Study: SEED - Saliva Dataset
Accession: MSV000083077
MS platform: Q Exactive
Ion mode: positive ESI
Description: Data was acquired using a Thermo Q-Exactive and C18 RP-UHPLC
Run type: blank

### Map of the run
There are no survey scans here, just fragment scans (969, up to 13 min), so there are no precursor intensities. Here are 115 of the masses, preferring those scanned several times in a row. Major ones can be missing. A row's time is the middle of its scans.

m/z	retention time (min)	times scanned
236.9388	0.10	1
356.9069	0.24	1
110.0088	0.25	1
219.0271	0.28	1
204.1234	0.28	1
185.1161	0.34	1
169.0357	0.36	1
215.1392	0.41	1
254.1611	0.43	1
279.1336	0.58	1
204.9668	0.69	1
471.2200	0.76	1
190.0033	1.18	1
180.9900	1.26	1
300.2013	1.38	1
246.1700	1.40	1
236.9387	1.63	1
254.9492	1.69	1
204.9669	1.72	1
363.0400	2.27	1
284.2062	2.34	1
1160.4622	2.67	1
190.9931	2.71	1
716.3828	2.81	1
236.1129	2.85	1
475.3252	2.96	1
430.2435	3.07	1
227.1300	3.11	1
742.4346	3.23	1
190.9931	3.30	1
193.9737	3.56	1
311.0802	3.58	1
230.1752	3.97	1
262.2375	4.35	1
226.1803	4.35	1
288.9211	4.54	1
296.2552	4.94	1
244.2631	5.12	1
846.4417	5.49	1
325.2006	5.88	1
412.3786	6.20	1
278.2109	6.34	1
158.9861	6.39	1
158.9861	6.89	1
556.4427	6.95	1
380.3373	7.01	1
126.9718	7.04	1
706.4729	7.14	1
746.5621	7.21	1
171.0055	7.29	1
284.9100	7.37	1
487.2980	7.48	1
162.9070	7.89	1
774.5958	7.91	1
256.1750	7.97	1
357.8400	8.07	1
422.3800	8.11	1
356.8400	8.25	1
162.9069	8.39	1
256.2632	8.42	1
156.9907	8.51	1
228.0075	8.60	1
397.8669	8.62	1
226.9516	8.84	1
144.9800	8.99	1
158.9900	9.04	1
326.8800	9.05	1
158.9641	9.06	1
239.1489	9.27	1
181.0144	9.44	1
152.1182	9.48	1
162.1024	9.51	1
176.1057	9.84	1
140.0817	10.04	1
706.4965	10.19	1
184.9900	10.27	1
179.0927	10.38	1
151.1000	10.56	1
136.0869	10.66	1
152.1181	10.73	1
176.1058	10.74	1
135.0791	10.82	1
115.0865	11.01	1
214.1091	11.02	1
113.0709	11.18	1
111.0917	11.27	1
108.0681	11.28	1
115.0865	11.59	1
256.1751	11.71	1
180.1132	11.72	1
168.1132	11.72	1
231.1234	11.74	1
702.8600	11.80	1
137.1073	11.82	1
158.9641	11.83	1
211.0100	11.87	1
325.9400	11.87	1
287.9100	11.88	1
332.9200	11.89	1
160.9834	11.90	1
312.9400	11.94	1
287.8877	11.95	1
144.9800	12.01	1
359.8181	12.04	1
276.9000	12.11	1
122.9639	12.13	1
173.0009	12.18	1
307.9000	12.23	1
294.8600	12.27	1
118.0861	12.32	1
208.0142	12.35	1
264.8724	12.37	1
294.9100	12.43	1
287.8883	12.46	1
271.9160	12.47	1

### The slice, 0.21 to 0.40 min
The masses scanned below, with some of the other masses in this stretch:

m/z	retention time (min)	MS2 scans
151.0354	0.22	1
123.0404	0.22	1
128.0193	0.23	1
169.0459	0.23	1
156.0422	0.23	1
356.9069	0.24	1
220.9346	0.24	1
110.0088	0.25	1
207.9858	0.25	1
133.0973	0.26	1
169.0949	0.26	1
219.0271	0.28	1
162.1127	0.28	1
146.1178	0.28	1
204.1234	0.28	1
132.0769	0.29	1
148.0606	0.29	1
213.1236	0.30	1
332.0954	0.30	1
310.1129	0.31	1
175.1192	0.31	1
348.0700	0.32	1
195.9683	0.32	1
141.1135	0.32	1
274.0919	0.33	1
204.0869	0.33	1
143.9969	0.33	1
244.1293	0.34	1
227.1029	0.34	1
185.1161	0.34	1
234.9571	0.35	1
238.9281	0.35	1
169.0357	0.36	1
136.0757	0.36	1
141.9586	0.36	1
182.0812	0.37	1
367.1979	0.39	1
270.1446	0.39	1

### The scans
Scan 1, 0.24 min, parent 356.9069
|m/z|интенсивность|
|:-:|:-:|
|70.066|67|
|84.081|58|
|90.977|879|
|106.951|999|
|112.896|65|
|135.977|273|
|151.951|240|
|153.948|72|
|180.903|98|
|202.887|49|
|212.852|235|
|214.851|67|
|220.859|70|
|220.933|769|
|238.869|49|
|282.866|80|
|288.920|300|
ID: Reads as inorganic or metal-containing ion. Estimated probability 0.80.

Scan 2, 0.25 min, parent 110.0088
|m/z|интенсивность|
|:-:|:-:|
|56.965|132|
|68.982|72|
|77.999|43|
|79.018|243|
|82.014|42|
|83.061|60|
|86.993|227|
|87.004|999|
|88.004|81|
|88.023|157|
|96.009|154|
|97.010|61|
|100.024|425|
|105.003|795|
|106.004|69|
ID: Probably not a sample metabolite as such: magnesium adduct ion, MgC3H4NO2+. Estimated probability 0.94.

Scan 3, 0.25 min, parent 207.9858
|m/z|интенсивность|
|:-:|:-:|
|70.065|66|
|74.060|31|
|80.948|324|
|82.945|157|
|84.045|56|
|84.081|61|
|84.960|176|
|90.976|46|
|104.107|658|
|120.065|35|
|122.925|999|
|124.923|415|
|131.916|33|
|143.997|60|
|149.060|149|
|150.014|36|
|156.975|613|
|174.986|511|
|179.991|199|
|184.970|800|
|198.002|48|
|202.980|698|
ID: Reads as inorganic or metal-containing ion. Estimated probability 0.80.

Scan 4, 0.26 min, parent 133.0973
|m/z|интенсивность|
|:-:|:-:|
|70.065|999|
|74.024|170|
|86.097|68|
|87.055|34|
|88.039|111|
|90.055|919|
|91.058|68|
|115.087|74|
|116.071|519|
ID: [M+H]+ of C5H12N2O2, probably Ornithine, NCCCC(N)C(=O)O. Estimated probability 0.75.
Structure candidates for C5H12N2O2 [M+H]+, most likely first: Ornithine, NCCCC(N)C(=O)O (0.75); not listed (0.25)
Peak formulas, by exact mass: m/z 116.071 C5H10NO2+; m/z 115.087 C5H11N2O+; m/z 90.055 C3H8NO2+; m/z 88.039 C3H6NO2+; m/z 74.024 C2H4NO2+; m/z 70.065 C4H8N+

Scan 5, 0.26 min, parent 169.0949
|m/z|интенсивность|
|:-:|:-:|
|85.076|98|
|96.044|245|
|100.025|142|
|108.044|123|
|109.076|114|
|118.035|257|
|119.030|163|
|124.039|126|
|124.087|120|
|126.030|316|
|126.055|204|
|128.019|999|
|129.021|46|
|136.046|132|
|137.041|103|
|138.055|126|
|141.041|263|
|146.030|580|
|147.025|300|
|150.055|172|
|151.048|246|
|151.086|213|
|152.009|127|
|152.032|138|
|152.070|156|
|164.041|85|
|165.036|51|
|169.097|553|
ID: The ion is C8H13N2O2+. A better scan would help confirm this.

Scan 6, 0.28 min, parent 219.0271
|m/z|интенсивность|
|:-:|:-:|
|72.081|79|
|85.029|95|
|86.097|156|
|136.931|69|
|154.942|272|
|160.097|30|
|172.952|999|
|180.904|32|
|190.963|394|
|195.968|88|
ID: No confident match or formula.

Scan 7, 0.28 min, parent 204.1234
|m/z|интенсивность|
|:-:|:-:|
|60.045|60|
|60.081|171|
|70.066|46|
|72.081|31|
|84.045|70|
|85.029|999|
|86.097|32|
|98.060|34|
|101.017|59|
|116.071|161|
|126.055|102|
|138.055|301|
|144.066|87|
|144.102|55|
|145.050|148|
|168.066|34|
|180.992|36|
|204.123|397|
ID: Tentatively Acetylcarnitine, CC(=O)OC(CC(=O)O)C[N+](C)(C)C or a related isomer (C9H18NO4, [M]+). Estimated probability 0.57.
Peak formulas, by exact mass: m/z 204.123 C9H18NO4+ precursor; m/z 145.050 C6H9O4+; m/z 144.102 C7H14NO2+; m/z 144.066 C6H10NO3+; m/z 138.055 C7H8NO2+; m/z 126.055 C6H8NO2+; m/z 116.071 C5H10NO2+; m/z 85.029 C4H5O2+; m/z 84.045 C4H6NO+; m/z 70.066 C4H8N+; m/z 60.081 C3H10N+; m/z 60.045 C2H6NO+

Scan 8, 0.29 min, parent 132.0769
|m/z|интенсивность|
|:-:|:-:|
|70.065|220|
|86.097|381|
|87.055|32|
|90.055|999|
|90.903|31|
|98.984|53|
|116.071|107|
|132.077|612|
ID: [M+H]+ of C4H9N3O2, probably Creatine, CN(CC(=O)O)C(=N)N. Estimated probability 0.88. Class: Carboxylic acids and derivatives.
Structure candidates for C4H9N3O2 [M+H]+, most likely first: Creatine, CN(CC(=O)O)C(=N)N (0.88); not listed (0.12)
Peak formulas, by exact mass: m/z 132.077 C4H10N3O2+ precursor; m/z 90.055 C3H8NO2+

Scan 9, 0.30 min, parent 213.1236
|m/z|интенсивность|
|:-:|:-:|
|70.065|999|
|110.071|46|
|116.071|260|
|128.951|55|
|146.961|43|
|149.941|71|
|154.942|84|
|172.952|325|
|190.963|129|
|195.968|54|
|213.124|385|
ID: C10H17N2O3+; most likely C10H16N2O3 as [M+H]+. No structure assigned. A better scan would help confirm this. Estimated probability 0.81.
Peak formulas, by exact mass: m/z 213.124 C10H17N2O3+ precursor; m/z 116.071 C5H10NO2+; m/z 70.065 C4H8N+

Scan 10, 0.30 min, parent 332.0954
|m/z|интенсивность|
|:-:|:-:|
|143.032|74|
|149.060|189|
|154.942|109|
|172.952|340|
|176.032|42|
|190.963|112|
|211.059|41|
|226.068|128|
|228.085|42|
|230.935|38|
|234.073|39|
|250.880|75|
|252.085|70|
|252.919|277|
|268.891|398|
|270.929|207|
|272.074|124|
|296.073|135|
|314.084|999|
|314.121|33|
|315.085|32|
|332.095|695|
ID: Tentatively N-acetylneuraminate, CC(=O)NC1C(O)CC(O)(C(=O)O)OC1C(O)C(O)CO or a related isomer (C11H19NO9, [M+Na]+). Estimated probability 0.69.
Structure candidates for C11H19NO9 [M+Na]+, most likely first: N-acetylneuraminate, CC(=O)NC1C(O)CC(O)(C(=O)O)OC1C(O)C(O)CO (0.14); CC(=O)N(O)C1C(O)CC(O)(C(=O)O)OC1CC(O)CO (0.04); not listed (0.82)
Peak formulas, by exact mass: m/z 332.095 C11H19NNaO9+ precursor; m/z 314.084 C11H17NNaO8+; m/z 272.074 C9H15NNaO7+; m/z 252.085 C10H15NNaO5+; m/z 226.068 C8H13NNaO5+; m/z 149.060 C9H9O2+; m/z 143.032 C4H8NaO4+

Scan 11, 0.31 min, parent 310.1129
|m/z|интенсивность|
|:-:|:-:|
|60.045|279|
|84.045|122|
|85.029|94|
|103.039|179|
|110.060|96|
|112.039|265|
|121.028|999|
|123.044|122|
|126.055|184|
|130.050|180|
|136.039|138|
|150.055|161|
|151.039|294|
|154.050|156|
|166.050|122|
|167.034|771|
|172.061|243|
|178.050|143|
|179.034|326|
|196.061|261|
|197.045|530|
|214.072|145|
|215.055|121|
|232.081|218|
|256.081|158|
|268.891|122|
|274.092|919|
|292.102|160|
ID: Elutes with scan 10, and together they fit one molecule, C11H19NO9, as [M+Na]+ there and [M+H]+ here. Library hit: N-acetylneuraminate; C11H19NO9; [M+H]+; OC1CC(O)(C(=O)O)OC(C(O)C(O)CO)C1N=C(C)O. Ambiguous: Aceneuramic acid (CC(=O)NC(C(O)CC(=O)C(=O)O)C(O)C(O)C(O)CO) fits too.
Peak formulas, by exact mass: m/z 292.102 C11H18NO8+; m/z 274.092 C11H16NO7+; m/z 256.081 C11H14NO6+; m/z 232.081 C9H14NO6+; m/z 215.055 C9H11O6+; m/z 214.072 C9H12NO5+; m/z 197.045 C9H9O5+; m/z 196.061 C9H10NO4+; m/z 179.034 C9H7O4+; m/z 178.050 C9H8NO3+; m/z 172.061 C7H10NO4+; m/z 167.034 C8H7O4+; m/z 166.050 C8H8NO3+; m/z 154.050 C7H8NO3+; m/z 151.039 C8H7O3+; m/z 150.055 C8H8NO2+; m/z 136.039 C7H6NO2+; m/z 130.050 C5H8NO3+; m/z 126.055 C6H8NO2+; m/z 123.044 C7H7O2+; m/z 121.028 C7H5O2+; m/z 112.039 C5H6NO2+; m/z 110.060 C6H8NO+; m/z 103.039 C4H7O3+; m/z 85.029 C4H5O2+; m/z 84.045 C4H6NO+; m/z 60.045 C2H6NO+

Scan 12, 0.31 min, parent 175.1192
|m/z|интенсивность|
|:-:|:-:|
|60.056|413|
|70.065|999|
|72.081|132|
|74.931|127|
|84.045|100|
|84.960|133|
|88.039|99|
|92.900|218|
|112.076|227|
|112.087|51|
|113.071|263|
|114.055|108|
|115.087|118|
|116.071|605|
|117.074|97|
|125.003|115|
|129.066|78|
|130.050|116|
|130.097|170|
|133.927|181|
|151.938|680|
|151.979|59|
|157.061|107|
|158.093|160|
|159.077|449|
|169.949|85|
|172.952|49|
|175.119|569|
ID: C6H15N4O2+; most likely C6H14N4O2 as [M+H]+. No structure assigned. Estimated probability 0.96.
Structure candidates for C6H14N4O2 [M+H]+, most likely first: Arginine, NC(N)=NCCCC(N)C(=O)O (0.19); not listed (0.81)
Peak formulas, by exact mass: m/z 175.119 C6H15N4O2+ precursor; m/z 158.093 C6H12N3O2+; m/z 130.097 C5H12N3O+; m/z 129.066 C5H9N2O2+; m/z 116.071 C5H10NO2+; m/z 115.087 C5H11N2O+; m/z 114.055 C5H8NO2+; m/z 113.071 C5H9N2O+; m/z 112.087 C5H10N3+; m/z 88.039 C3H6NO2+; m/z 84.045 C4H6NO+; m/z 72.081 C4H10N+; m/z 70.065 C4H8N+

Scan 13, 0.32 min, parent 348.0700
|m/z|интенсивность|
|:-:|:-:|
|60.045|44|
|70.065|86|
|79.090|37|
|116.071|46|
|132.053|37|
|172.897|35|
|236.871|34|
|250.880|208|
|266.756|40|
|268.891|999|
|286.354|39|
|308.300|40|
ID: Appears at about the same time as scan 11, and the two masses fit one molecule, C11H19NO9, as [M+H]+ there and [M+K]+ here. That would make the ion C11H19KNO9+.

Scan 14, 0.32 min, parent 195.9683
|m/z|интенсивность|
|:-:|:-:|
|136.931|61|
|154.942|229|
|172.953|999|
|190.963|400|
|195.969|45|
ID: Reads as inorganic or metal-containing ion. Estimated probability 0.80.

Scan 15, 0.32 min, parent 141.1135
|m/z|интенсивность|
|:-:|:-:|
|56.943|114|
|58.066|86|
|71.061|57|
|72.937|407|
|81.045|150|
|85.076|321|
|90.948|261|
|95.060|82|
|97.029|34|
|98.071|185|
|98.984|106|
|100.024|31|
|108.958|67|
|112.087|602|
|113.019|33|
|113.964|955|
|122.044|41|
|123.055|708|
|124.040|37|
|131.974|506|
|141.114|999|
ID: The ion is C6H13N4+. Much of the strong signal is not assigned to this ion.

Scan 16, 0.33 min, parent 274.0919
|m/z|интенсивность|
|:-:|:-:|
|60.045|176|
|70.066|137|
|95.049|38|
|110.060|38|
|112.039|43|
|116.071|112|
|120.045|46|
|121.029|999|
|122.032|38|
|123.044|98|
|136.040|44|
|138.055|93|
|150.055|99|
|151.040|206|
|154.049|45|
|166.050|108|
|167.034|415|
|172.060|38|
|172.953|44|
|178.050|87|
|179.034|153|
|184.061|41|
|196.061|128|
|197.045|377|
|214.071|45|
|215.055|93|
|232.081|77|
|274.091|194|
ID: Comes out with scan 11, and together they fit one molecule, C11H19NO9, as [M+H]+ there and [M+H-2H2O]+ here. The ion is then C11H16NO7+.
Peak formulas, by exact mass: m/z 274.091 C11H16NO7+ precursor; m/z 232.081 C9H14NO6+; m/z 215.055 C9H11O6+; m/z 214.071 C9H12NO5+; m/z 197.045 C9H9O5+; m/z 196.061 C9H10NO4+; m/z 184.061 C8H10NO4+; m/z 179.034 C9H7O4+; m/z 178.050 C9H8NO3+; m/z 167.034 C8H7O4+; m/z 166.050 C8H8NO3+; m/z 154.049 C7H8NO3+; m/z 151.040 C8H7O3+; m/z 150.055 C8H8NO2+; m/z 138.055 C7H8NO2+; m/z 136.040 C7H6NO2+; m/z 123.044 C7H7O2+; m/z 121.029 C7H5O2+; m/z 120.045 C7H6NO+; m/z 116.071 C5H10NO2+; m/z 112.039 C5H6NO2+; m/z 70.066 C4H8N+; m/z 60.045 C2H6NO+

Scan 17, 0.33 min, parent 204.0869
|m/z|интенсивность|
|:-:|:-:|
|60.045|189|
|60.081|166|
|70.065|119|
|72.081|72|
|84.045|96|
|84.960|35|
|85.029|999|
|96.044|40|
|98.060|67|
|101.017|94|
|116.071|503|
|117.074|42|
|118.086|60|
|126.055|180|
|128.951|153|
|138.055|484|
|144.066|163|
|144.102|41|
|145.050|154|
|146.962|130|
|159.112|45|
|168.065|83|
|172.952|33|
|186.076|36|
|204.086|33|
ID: The ion is C8H14NO5+. Estimated probability 0.99.
Peak formulas, by exact mass: m/z 204.086 C8H14NO5+ precursor; m/z 168.065 C8H10NO3+; m/z 145.050 C6H9O4+; m/z 144.066 C6H10NO3+; m/z 138.055 C7H8NO2+; m/z 126.055 C6H8NO2+; m/z 118.086 C5H12NO2+; m/z 116.071 C5H10NO2+; m/z 98.060 C5H8NO+; m/z 96.044 C5H6NO+; m/z 85.029 C4H5O2+; m/z 84.045 C4H6NO+; m/z 72.081 C4H10N+; m/z 70.065 C4H8N+; m/z 60.081 C3H10N+; m/z 60.045 C2H6NO+

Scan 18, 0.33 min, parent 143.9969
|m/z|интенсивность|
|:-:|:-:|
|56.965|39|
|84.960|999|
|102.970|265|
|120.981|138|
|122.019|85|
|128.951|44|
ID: Reads as inorganic or metal-containing ion. Estimated probability 0.80.

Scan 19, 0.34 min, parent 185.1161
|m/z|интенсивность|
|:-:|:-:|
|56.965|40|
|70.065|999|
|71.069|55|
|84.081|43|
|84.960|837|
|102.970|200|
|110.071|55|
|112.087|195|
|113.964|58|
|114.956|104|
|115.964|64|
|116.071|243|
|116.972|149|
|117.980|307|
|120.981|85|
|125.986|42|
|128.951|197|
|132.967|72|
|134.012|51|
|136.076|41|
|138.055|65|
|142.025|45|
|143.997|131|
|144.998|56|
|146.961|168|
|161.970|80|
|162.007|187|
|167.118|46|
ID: Low-mass fragments fit 116.071 C5H10NO2+.

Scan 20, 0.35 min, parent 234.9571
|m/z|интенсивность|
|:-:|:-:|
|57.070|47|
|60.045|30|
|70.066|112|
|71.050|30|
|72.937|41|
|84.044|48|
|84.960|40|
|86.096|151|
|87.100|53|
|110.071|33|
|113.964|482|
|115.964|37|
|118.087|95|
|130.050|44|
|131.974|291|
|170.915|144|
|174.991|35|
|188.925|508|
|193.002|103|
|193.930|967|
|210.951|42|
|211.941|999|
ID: Reads as inorganic or metal-containing ion. Estimated probability 0.80.

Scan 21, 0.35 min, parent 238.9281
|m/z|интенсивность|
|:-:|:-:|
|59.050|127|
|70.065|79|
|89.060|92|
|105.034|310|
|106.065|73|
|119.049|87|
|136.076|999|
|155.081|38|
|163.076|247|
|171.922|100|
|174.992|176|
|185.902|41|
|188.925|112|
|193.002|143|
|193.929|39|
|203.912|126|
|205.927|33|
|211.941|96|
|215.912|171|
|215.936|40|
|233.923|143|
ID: Reads as inorganic or metal-containing ion. A better scan would help confirm this. Estimated probability 0.78.

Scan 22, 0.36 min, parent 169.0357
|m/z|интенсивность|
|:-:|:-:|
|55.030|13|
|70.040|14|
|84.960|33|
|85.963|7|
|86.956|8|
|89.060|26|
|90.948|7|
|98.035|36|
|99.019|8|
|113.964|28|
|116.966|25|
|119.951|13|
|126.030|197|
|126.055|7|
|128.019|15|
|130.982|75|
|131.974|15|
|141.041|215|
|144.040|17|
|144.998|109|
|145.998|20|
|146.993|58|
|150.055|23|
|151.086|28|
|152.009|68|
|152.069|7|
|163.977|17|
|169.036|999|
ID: Likely Uric acid, O=c1[nH]c(=O)c2[nH]c(O)nc2[nH]1 or a close isomer (C5H4N4O3, [M+H]+). Estimated probability 0.75.
Structure candidates for C5H4N4O3 [M+H]+, most likely first: Uric acid, O=c1[nH]c(=O)c2[nH]c(O)nc2[nH]1 (0.49); 2,4-dihydro-1H-pyrazolo[4,3-d]pyrimidine-3,5,7-trione, O=c1[nH]c(=O)c2[nH][nH]c(=O)c2[nH]1 (0.06); not listed (0.45)
Peak formulas, by exact mass: m/z 169.036 C5H5N4O3+ precursor; m/z 141.041 C4H5N4O2+; m/z 126.030 C4H4N3O2+; m/z 98.035 C3H4N3O+; m/z 55.030 C2H3N2+

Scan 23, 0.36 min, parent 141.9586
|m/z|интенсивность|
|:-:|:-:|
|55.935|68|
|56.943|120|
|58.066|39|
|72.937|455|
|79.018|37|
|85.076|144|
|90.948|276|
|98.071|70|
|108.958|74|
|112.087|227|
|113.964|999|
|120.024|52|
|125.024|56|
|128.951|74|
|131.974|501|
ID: Reads as inorganic or metal-containing ion. Estimated probability 0.80.

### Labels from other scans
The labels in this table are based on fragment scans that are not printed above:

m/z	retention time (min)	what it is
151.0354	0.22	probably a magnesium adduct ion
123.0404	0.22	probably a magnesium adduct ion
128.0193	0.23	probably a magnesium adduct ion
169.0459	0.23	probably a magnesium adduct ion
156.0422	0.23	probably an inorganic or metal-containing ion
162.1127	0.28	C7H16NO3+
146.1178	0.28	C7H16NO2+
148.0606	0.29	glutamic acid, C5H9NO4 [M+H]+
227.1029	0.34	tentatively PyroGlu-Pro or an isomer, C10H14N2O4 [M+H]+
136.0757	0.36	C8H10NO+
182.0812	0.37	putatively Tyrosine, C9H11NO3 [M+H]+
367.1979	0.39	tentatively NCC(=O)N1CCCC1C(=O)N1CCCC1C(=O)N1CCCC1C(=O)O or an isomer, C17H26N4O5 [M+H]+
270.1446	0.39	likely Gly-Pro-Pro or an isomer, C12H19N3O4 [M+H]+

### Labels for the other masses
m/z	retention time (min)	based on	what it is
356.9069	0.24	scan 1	probably an inorganic or metal-containing ion
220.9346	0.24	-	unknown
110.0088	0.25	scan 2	probably a magnesium adduct ion
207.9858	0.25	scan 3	probably an inorganic or metal-containing ion
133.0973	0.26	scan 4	likely Ornithine, C5H12N2O2 [M+H]+
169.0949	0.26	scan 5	probably C8H13N2O2+
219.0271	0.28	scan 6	unknown
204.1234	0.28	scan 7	tentatively Acetylcarnitine or an isomer, C9H18NO4 [M]+
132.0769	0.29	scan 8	likely Creatine, C4H9N3O2 [M+H]+
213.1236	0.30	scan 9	probably C10H16N2O3 [M+H]+
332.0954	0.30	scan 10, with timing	probably [M+Na]+ of the molecule that gives 310.1129 (putatively N-acetylneuraminate or an isomer)
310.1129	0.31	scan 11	putatively N-acetylneuraminate or an isomer, C11H19NO9 [M+H]+
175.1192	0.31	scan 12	probably C6H14N4O2 [M+H]+
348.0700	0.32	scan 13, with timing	probably [M+K]+ of the molecule that gives 310.1129 (putatively N-acetylneuraminate or an isomer)
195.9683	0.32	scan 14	probably an inorganic or metal-containing ion
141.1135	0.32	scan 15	probably C6H13N4+ (the spectrum may be mixed)
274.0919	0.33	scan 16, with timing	probably [M+H-2H2O]+ of the molecule that gives 310.1129 (putatively N-acetylneuraminate or an isomer)
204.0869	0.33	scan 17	C8H14NO5+
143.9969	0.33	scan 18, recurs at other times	probably an inorganic or metal-containing ion (perhaps background, or a peak's tail)
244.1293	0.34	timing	probably [M+NH4]+ of the molecule that gives 227.1029 (tentatively PyroGlu-Pro or an isomer)
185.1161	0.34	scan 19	unknown
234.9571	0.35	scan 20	probably an inorganic or metal-containing ion
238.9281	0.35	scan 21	probably an inorganic or metal-containing ion
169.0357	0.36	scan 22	likely Uric acid or an isomer, C5H4N4O3 [M+H]+
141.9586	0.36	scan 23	probably an inorganic or metal-containing ion

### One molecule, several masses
- At 0.31 min, 4 masses probably come from one molecule, putatively N-acetylneuraminate or an isomer (C11H19NO9): 310.1129 [M+H]+, 332.0954 [M+Na]+, 348.0700 [M+K]+ and 274.0919 [M+H-2H2O]+.
- At 0.34 min, 2 masses probably come from one molecule, tentatively PyroGlu-Pro or an isomer (C10H14N2O4): 227.1029 [M+H]+ and 244.1293 [M+NH4]+.